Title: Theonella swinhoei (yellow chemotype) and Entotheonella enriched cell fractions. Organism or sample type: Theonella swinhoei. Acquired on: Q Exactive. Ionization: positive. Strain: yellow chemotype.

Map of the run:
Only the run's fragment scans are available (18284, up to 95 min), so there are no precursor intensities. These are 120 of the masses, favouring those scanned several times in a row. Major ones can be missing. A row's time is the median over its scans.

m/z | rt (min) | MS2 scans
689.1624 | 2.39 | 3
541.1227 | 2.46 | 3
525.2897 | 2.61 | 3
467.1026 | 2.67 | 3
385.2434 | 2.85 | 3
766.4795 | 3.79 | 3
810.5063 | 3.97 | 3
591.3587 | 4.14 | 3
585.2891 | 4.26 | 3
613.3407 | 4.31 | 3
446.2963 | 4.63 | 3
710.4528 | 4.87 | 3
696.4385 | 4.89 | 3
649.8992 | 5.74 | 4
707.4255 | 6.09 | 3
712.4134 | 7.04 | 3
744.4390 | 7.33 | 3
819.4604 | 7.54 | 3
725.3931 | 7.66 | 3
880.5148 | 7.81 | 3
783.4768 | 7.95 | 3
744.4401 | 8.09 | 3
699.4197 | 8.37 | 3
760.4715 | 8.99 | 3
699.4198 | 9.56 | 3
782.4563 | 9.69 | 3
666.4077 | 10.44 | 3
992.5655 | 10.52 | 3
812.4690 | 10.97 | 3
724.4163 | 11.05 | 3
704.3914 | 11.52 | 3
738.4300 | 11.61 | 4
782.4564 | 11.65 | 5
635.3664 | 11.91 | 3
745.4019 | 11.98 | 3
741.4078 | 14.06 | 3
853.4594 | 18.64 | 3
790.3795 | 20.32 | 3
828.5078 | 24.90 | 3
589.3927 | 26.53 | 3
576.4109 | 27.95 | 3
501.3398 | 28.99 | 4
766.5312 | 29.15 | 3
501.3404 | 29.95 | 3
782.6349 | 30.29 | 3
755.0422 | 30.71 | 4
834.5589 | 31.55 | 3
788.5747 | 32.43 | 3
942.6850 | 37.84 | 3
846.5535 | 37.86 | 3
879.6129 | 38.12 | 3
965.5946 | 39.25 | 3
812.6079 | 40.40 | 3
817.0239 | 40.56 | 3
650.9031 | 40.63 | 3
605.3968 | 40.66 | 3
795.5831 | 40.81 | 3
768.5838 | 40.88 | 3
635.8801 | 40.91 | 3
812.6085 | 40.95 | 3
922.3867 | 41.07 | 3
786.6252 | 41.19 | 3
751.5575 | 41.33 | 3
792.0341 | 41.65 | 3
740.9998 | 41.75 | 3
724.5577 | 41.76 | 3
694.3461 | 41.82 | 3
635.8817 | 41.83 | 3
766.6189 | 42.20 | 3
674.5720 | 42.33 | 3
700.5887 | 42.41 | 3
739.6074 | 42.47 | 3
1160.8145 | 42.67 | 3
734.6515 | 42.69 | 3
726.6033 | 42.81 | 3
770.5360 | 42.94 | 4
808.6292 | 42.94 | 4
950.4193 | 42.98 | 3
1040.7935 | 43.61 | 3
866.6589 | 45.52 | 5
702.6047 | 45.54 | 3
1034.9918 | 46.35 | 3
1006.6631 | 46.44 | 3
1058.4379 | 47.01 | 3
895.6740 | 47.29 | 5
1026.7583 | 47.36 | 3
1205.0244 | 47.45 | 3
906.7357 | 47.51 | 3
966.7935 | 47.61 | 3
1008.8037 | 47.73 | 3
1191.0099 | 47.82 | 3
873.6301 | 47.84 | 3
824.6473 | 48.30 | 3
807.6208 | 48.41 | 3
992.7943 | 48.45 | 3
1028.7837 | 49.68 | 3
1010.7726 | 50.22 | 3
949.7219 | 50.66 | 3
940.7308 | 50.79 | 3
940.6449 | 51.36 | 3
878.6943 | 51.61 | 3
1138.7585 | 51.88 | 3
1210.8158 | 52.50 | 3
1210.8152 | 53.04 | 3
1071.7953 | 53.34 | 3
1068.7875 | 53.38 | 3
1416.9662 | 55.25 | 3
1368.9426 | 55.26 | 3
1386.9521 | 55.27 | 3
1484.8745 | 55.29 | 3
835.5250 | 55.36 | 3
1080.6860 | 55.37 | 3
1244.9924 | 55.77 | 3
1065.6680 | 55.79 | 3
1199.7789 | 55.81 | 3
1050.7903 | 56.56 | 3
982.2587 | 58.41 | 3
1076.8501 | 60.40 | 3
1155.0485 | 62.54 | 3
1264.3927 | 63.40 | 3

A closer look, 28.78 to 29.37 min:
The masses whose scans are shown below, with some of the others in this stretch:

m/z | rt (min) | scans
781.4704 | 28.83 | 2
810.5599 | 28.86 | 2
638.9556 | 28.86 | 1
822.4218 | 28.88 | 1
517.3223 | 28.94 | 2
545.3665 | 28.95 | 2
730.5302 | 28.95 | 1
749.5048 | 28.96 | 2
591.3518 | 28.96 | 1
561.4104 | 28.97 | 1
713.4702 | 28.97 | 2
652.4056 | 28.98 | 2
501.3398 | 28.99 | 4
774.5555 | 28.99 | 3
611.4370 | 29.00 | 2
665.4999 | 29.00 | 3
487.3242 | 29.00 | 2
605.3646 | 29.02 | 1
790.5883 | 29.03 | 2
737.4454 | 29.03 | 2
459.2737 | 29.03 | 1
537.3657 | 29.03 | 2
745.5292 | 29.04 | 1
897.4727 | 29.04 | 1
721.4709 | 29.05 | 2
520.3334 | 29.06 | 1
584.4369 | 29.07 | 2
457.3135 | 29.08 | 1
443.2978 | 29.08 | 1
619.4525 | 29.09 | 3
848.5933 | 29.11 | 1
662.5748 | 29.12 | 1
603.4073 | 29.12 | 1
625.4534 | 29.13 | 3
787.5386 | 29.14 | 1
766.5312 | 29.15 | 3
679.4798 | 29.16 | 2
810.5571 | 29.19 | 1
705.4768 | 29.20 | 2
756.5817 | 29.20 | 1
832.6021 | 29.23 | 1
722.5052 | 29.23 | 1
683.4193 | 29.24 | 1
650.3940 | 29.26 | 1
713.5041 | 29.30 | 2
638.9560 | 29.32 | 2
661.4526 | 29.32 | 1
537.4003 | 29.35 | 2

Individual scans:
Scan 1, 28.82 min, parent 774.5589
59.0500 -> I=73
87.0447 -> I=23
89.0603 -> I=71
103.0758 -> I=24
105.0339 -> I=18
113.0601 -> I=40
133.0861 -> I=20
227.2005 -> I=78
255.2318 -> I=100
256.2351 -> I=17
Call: Assigned product ions: 255.2318 C16H31O2+, 227.2005 C14H27O2+, 89.0603 C4H9O2+, 59.0500 C3H7O+. C38H80NO14+; most likely C38H76O14 as [M+NH4]+. No structure assigned. (p = 0.94).
Candidates for C38H76O14 [M+NH4]+, with the chance of each: CCCCCCCCCCCCCC(=O)OCCOCCOCCOCCOCCOCCOCCOCCOCCOCCOCCOCCO (0.46); not listed (0.54)

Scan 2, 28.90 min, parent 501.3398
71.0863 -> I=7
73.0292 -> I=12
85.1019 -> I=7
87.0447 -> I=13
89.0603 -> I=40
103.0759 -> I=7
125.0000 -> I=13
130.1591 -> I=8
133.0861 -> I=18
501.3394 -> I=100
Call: By mass alone: 130.1591 C8H20N+, 89.0603 C4H9O2+, 87.0447 C4H7O2+, 73.0292 C3H5O2+, 71.0863 C5H11+.

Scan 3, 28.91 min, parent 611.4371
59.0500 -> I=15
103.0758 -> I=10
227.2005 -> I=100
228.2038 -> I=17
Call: Assigned ions: 227.2005 C14H27O2+, 103.0758 C5H11O2+, 59.0500 C3H7O+. Likely CCCCCCCCCCCC(=O)OCCOCCOCCOCCOCCOCCOCCOCCOCCOC or a close isomer (C31H62O11, [M+H]+). (p = 0.71)

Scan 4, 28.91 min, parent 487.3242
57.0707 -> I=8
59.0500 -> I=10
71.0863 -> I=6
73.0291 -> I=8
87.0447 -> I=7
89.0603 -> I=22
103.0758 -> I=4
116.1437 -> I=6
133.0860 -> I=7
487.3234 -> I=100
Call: C24H48NaO8+; most likely C24H48O8 as [M+Na]+. No structure assigned. Another ion of the same compound would help confirm this. (p = 0.84)

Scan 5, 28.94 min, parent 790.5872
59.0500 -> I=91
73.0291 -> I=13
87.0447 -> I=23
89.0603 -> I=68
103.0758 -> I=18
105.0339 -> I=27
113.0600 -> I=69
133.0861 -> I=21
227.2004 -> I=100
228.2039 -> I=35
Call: Tentative composition C39H84NO14+. This spectrum alone may not be enough to confirm it. (p = 0.50).
Candidates for C39H80O14 [M+NH4]+, with the chance of each: CCCCCCCCCCCCCOCCOCCOCCOCCOCCOCCOCCOCCOCCOCCOCCOCCOCCO (0.12); not listed (0.88)

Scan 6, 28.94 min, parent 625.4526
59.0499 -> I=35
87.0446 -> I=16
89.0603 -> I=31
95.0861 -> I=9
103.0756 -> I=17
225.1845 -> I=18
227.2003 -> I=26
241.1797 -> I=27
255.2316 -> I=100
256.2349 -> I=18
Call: Tentative composition C32H65O11+. Another ion of the same compound would help confirm this. (p = 0.72)

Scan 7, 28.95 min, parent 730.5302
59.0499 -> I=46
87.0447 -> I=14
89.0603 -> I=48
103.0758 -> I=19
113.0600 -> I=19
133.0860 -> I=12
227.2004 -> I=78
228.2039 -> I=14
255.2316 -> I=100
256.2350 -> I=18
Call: Assigned ions: 255.2316 C16H31O2+, 227.2004 C14H27O2+, 89.0603 C4H9O2+. Tentatively CCCCCCCCCCCCCC(=O)OCCOCCOCCOCCOCCOCCOCCOCCOCCOCCOCCO or a related isomer (C36H72O13, [M+NH4]+). (p = 0.53)

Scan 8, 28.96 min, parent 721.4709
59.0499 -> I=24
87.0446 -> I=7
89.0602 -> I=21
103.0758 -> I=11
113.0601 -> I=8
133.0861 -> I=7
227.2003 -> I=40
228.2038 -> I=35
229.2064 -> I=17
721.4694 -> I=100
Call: Tentatively CCCCCCCCCCCC(=O)OCCOCCOCCOCCOCCOCCOCCOCCOCCOCCOCCOC or a related isomer (C35H70O13, [M+Na]+). Another ion of the same compound would help confirm this. (p = 0.57)

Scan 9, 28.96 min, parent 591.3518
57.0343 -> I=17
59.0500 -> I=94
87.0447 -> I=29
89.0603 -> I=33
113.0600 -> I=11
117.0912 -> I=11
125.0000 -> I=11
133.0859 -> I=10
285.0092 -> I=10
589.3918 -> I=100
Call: Ion formula C28H56KO10+; adduct and structure open. Another ion of the same compound would help confirm this. (p = 0.91)

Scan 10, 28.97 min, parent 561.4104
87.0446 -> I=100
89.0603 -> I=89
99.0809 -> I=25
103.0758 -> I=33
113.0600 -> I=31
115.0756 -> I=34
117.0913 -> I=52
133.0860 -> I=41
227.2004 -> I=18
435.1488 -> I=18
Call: Formula candidates: C29H57N2O8+, score 0.13. By mass alone: 89.0603 C4H9O2+, 87.0446 C4H7O2+.

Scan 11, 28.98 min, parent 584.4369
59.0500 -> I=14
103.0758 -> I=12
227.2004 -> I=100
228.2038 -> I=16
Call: Assigned ions: 227.2004 C14H27O2+, 103.0758 C5H11O2+, 59.0500 C3H7O+. Likely CCCCCCCCCCCC(=O)OCCOCCOCCOCCOCCOCCOCCOCCOC or a close isomer (C29H58O10, [M+NH4]+). (p = 0.73)

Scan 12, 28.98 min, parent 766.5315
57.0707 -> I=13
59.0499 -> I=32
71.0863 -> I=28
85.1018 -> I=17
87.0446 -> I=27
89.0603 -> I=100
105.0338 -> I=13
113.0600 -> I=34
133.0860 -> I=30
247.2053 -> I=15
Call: C39H76NO13+; most likely C39H72O13 as [M+NH4]+. No structure assigned. (p = 0.94).
Candidates for C39H72O13 [M+NH4]+, with the chance of each: CCCCCCCCCc1ccc(OCCOCCOCCOCCOCCOCCOCCOCCOCCOCCOCCOCCO)cc1 (0.50); CCCCCCCCc1ccc(OCCOCCOCCOCCOCCOCCOCCOCCOCCOCCOCCOCCOC)cc1 (0.04); CCCCCCCCCc1ccccc1OCCOCCOCCOCCOCCOCCOCCOCCOCCOCCOCCOCCO (in silico) (0.03); not listed (0.43)

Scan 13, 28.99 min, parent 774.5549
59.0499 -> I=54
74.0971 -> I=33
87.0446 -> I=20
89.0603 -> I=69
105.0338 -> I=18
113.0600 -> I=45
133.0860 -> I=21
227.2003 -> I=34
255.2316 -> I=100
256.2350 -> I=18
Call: Fragments: 255.2316 C16H31O2+, 113.0600 C6H9O2+, 89.0603 C4H9O2+, 59.0499 C3H7O+. Ion formula C38H80NO14+; adduct and structure open. (p = 0.94)

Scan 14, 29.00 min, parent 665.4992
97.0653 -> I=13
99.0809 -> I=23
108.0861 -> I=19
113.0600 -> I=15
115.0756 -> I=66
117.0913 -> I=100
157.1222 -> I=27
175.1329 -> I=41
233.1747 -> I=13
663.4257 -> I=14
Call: Formula candidates: C39H69O8+, score 0.37.

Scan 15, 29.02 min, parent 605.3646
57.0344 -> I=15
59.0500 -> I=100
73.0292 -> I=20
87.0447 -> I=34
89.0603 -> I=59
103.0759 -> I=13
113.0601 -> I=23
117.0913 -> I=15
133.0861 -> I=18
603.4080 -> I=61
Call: Tentatively CCCCCCCCCCCC(=O)OCCOCCOCCOCCOCCOCCOCCOCCOC or a related isomer (C29H58O10, [M+K]+). Another ion of the same compound would help confirm this. (p = 0.61)

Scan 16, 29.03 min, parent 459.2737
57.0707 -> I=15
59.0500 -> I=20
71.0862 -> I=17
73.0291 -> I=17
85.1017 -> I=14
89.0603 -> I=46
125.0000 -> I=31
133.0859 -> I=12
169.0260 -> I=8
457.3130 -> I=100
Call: Peaks explained: 125.0000 C2H6O4P+, 89.0603 C4H9O2+, 71.0862 C5H11+, 59.0500 C3H7O+. Tentative composition C20H44O9P+. (p = 0.81)

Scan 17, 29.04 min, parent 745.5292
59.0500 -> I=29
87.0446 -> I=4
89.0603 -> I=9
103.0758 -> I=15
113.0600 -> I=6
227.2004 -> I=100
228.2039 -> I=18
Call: By mass alone: 89.0603 C4H9O2+, 59.0500 C3H7O+.

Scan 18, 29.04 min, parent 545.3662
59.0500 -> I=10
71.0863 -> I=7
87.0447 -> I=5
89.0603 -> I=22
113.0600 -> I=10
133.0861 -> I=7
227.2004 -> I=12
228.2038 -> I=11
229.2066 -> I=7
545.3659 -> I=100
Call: By mass alone: 89.0603 C4H9O2+, 87.0447 C4H7O2+, 71.0863 C5H11+, 59.0500 C3H7O+.

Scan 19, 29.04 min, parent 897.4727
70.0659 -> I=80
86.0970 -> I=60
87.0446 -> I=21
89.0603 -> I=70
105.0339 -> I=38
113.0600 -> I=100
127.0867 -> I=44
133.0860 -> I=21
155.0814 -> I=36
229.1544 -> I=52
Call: By mass alone: 89.0603 C4H9O2+, 87.0446 C4H7O2+, 86.0970 C5H12N+, 70.0659 C4H8N+.

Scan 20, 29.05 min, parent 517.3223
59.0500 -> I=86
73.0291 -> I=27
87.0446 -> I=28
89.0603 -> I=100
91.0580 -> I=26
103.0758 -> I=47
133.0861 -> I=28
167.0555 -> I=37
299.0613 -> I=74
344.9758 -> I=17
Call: Reads as siloxane background ion. A better scan would help confirm this. (p = 0.92)

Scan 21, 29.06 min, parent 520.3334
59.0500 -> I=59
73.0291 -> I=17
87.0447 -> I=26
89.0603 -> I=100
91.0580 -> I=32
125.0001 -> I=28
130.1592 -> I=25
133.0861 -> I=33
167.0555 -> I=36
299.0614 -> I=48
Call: By mass alone: 130.1592 C8H20N+, 89.0603 C4H9O2+, 87.0447 C4H7O2+, 73.0291 C3H5O2+, 59.0500 C3H7O+.

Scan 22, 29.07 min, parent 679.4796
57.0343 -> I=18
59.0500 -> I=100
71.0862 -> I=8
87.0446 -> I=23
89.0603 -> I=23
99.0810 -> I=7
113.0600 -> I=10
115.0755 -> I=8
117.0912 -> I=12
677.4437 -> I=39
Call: By mass alone: 89.0603 C4H9O2+, 87.0446 C4H7O2+, 71.0862 C5H11+, 59.0500 C3H7O+, 57.0343 C3H5O+.

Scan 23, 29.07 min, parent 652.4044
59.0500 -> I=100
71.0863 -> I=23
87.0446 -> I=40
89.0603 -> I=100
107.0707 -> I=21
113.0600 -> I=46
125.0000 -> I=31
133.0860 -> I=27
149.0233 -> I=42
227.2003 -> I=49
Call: Fragments: 227.2003 C14H27O2+, 113.0600 C6H9O2+, 87.0446 C4H7O2+, 59.0500 C3H7O+. Tentative composition C35H58NO10+. (p = 0.56)

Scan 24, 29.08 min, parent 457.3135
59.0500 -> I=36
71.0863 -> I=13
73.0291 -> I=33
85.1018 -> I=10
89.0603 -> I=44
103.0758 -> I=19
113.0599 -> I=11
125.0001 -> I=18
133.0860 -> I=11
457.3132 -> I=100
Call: Tentative composition C23H46NaO7+. Another ion of the same compound would help confirm this. (p = 0.60)

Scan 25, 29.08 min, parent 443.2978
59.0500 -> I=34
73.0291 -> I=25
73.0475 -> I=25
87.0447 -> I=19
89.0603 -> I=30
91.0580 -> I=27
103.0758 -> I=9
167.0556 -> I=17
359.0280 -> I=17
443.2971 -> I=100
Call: By mass alone: 89.0603 C4H9O2+, 87.0447 C4H7O2+, 73.0291 C3H5O2+, 59.0500 C3H7O+.

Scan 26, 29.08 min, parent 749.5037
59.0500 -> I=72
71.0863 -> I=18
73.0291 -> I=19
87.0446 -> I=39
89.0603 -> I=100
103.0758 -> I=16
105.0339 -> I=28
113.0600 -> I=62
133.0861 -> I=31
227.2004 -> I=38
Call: Fragment formulas: 113.0600 C6H9O2+, 89.0603 C4H9O2+, 87.0446 C4H7O2+, 59.0500 C3H7O+. Tentative composition C39H73O13+. (p = 0.73)

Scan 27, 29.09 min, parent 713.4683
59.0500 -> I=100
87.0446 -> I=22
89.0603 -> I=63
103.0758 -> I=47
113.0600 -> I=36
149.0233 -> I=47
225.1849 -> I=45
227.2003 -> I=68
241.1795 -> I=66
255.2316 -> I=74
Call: By mass alone: 89.0603 C4H9O2+, 87.0446 C4H7O2+, 59.0500 C3H7O+.

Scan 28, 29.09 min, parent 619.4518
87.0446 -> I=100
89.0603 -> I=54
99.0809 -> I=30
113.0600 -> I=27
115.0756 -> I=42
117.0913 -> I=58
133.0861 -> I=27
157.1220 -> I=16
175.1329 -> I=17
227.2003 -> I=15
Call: By mass alone: 89.0603 C4H9O2+, 87.0446 C4H7O2+.

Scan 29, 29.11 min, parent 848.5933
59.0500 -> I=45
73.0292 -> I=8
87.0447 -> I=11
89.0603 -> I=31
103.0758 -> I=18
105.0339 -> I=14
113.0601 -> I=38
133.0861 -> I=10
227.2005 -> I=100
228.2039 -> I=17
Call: Peaks explained: 227.2005 C14H27O2+, 59.0500 C3H7O+. Likely CCCCCCCCCCCC(=O)OCCOCCOCCOCCOCCOCCOCCOCCOCCOCCOCCOCCOCCOCCOC or a close isomer (C41H82O16, [M+NH4]+). (p = 0.73)

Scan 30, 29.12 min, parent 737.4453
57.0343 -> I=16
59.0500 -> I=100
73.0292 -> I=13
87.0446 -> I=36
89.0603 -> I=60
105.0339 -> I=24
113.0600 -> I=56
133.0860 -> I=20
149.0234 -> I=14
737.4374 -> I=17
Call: C35H70KO13+; most likely C35H70O13 as [M+K]+. No structure assigned. Another ion of the same compound would help confirm this. (p = 0.75)

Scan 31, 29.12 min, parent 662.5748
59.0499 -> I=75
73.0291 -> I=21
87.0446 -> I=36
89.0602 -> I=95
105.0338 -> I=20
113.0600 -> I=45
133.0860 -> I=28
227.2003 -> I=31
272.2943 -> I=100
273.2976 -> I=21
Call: By mass alone: 89.0602 C4H9O2+, 87.0446 C4H7O2+, 73.0291 C3H5O2+, 59.0499 C3H7O+.

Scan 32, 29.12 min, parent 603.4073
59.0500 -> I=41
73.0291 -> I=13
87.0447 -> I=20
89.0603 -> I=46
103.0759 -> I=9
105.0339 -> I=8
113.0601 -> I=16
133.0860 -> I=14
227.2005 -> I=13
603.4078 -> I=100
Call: Formula candidates: C32H59O10+, score 0.14. By mass alone: 89.0603 C4H9O2+, 87.0447 C4H7O2+, 73.0291 C3H5O2+, 59.0500 C3H7O+.

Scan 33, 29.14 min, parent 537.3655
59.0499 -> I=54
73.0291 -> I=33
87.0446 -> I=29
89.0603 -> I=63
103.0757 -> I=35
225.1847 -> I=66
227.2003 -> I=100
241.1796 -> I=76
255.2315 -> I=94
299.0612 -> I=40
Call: By mass alone: 89.0603 C4H9O2+, 87.0446 C4H7O2+, 73.0291 C3H5O2+, 59.0499 C3H7O+.

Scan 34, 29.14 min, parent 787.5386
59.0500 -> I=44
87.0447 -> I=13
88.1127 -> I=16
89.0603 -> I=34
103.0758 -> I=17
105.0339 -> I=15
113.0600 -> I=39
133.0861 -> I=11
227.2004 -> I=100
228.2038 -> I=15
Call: Fragment formulas: 227.2004 C14H27O2+, 113.0600 C6H9O2+, 59.0500 C3H7O+. Tentative composition C39H79O15+. (p = 0.77)

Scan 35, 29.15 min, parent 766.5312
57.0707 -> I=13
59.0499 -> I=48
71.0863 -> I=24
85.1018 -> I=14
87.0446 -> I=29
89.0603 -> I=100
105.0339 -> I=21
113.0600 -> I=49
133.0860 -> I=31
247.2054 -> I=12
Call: Fragments: 113.0600 C6H9O2+, 105.0339 C7H5O+, 89.0603 C4H9O2+, 87.0446 C4H7O2+, 71.0863 C5H11+, 59.0499 C3H7O+. C39H76NO13+; most likely C39H72O13 as [M+NH4]+. No structure assigned. (p = 0.93).
Candidates for C39H72O13 [M+NH4]+, with the chance of each: CCCCCCCCCc1ccc(OCCOCCOCCOCCOCCOCCOCCOCCOCCOCCOCCOCCO)cc1 (0.50); CCCCCCCCc1ccc(OCCOCCOCCOCCOCCOCCOCCOCCOCCOCCOCCOCCOC)cc1 (0.04); CCCCCCCCCc1ccccc1OCCOCCOCCOCCOCCOCCOCCOCCOCCOCCOCCOCCO (in silico) (0.03); not listed (0.43)

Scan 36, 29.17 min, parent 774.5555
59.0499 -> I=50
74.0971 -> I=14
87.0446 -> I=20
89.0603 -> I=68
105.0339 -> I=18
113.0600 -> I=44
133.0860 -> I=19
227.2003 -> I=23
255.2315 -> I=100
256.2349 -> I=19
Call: C38H80NO14+; most likely C38H76O14 as [M+NH4]+. No structure assigned. (p = 0.94).
Candidates for C38H76O14 [M+NH4]+, with the chance of each: CCCCCCCCCCCCCC(=O)OCCOCCOCCOCCOCCOCCOCCOCCOCCOCCOCCOCCO (0.46); not listed (0.54)

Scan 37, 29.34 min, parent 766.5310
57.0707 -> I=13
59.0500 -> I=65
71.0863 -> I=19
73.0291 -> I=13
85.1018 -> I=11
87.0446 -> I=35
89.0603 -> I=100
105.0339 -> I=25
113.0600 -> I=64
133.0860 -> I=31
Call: Peaks explained: 113.0600 C6H9O2+, 89.0603 C4H9O2+, 87.0446 C4H7O2+, 59.0500 C3H7O+. Tentatively CCCCCCCCCc1ccc(OCCOCCOCCOCCOCCOCCOCCOCCOCCOCCOCCOCCO)cc1 (C39H72O13, [M+NH4]+). (p = 0.51).
Candidates for C39H72O13 [M+NH4]+, with the chance of each: CCCCCCCCCc1ccc(OCCOCCOCCOCCOCCOCCOCCOCCOCCOCCOCCOCCO)cc1 (0.51); not listed (0.49)

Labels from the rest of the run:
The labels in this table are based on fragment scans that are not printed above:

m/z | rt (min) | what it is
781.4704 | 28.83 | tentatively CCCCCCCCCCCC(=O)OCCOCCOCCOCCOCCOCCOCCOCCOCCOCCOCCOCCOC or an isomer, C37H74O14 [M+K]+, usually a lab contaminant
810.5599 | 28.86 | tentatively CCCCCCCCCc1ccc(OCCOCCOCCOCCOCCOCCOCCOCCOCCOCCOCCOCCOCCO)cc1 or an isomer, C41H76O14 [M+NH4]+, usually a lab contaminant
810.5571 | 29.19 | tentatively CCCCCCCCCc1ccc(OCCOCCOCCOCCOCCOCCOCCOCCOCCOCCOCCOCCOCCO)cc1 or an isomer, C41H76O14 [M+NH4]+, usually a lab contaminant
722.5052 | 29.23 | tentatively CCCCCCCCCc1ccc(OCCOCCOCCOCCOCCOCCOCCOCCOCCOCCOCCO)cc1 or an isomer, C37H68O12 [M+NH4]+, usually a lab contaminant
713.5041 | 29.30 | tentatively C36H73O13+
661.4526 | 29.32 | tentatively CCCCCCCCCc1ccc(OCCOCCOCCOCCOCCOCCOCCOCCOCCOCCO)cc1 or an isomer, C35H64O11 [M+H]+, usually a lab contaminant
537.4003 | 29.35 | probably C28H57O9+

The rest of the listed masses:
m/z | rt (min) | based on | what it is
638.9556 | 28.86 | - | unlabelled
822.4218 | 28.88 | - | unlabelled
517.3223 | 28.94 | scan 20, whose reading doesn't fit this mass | unlabelled
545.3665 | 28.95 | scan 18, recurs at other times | unlabelled (perhaps background, or a peak's tail)
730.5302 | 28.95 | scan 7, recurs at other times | tentatively CCCCCCCCCCCCCC(=O)OCCOCCOCCOCCOCCOCCOCCOCCOCCOCCOCCO or an isomer, C36H72O13 [M+NH4]+, usually a lab contaminant (perhaps background, or a peak's tail)
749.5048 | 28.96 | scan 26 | tentatively C39H73O13+
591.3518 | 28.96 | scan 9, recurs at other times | probably C28H56KO10+ (perhaps background, or a peak's tail)
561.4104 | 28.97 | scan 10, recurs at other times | unlabelled (perhaps background, or a peak's tail)
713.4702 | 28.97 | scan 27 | unlabelled
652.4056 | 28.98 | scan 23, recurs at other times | tentatively C35H58NO10+ (perhaps background, or a peak's tail)
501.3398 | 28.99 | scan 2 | unlabelled
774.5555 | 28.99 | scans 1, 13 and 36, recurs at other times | probably C38H76O14 [M+NH4]+ (perhaps background, or a peak's tail)
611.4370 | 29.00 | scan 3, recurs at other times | likely CCCCCCCCCCCC(=O)OCCOCCOCCOCCOCCOCCOCCOCCOCCOC or an isomer, C31H62O11 [M+H]+, usually a lab contaminant (perhaps background, or a peak's tail)
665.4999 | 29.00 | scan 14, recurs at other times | unlabelled (perhaps background, or a peak's tail)
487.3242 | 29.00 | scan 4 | probably C24H48O8 [M+Na]+
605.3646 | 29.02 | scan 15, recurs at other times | tentatively CCCCCCCCCCCC(=O)OCCOCCOCCOCCOCCOCCOCCOCCOC or an isomer, C29H58O10 [M+K]+, usually a lab contaminant (perhaps background, or a peak's tail)
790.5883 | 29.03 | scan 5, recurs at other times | tentatively C39H84NO14+ (perhaps background, or a peak's tail)
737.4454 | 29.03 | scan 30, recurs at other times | probably C35H70O13 [M+K]+ (perhaps background, or a peak's tail)
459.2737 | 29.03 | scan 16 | tentatively C20H44O9P+
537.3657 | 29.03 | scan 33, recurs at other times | unlabelled (perhaps background, or a peak's tail)
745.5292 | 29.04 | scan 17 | unlabelled
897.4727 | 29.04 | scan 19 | unlabelled
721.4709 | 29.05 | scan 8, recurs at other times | tentatively CCCCCCCCCCCC(=O)OCCOCCOCCOCCOCCOCCOCCOCCOCCOCCOCCOC or an isomer, C35H70O13 [M+Na]+, usually a lab contaminant (perhaps background, or a peak's tail)
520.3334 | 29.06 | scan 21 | unlabelled
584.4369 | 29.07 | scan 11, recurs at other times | likely CCCCCCCCCCCC(=O)OCCOCCOCCOCCOCCOCCOCCOCCOC or an isomer, C29H58O10 [M+NH4]+, usually a lab contaminant (perhaps background, or a peak's tail)
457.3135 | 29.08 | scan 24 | tentatively C23H46NaO7+
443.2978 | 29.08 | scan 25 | unlabelled
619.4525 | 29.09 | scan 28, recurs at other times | unlabelled (perhaps background, or a peak's tail)
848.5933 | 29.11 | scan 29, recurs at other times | likely CCCCCCCCCCCC(=O)OCCOCCOCCOCCOCCOCCOCCOCCOCCOCCOCCOCCOCCOCCOC or an isomer, C41H82O16 [M+NH4]+, usually a lab contaminant (perhaps background, or a peak's tail)
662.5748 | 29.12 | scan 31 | unlabelled
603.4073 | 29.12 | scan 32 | unlabelled
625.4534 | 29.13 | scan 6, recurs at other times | tentatively C32H65O11+ (perhaps background, or a peak's tail)
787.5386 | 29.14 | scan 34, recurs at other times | tentatively C39H79O15+ (perhaps background, or a peak's tail)
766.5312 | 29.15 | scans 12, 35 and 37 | tentatively CCCCCCCCCc1ccc(OCCOCCOCCOCCOCCOCCOCCOCCOCCOCCOCCOCCO)cc1, C39H72O13 [M+NH4]+, usually a lab contaminant
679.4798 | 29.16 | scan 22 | unlabelled
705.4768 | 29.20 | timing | probably [M+H]+ of the molecule that gives 722.5052 (C37H68O12), usually a lab contaminant
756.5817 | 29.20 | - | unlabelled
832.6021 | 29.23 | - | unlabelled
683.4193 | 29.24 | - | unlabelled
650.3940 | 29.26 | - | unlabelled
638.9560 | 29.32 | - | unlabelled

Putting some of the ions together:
- At 29.23 min, 2 masses probably come from one molecule, tentatively CCCCCCCCCc1ccc(OCCOCCOCCOCCOCCOCCOCCOCCOCCOCCOCCO)cc1 or an isomer (C37H68O12), usually a lab contaminant: 722.5052 [M+NH4]+ and 705.4768 [M+H]+.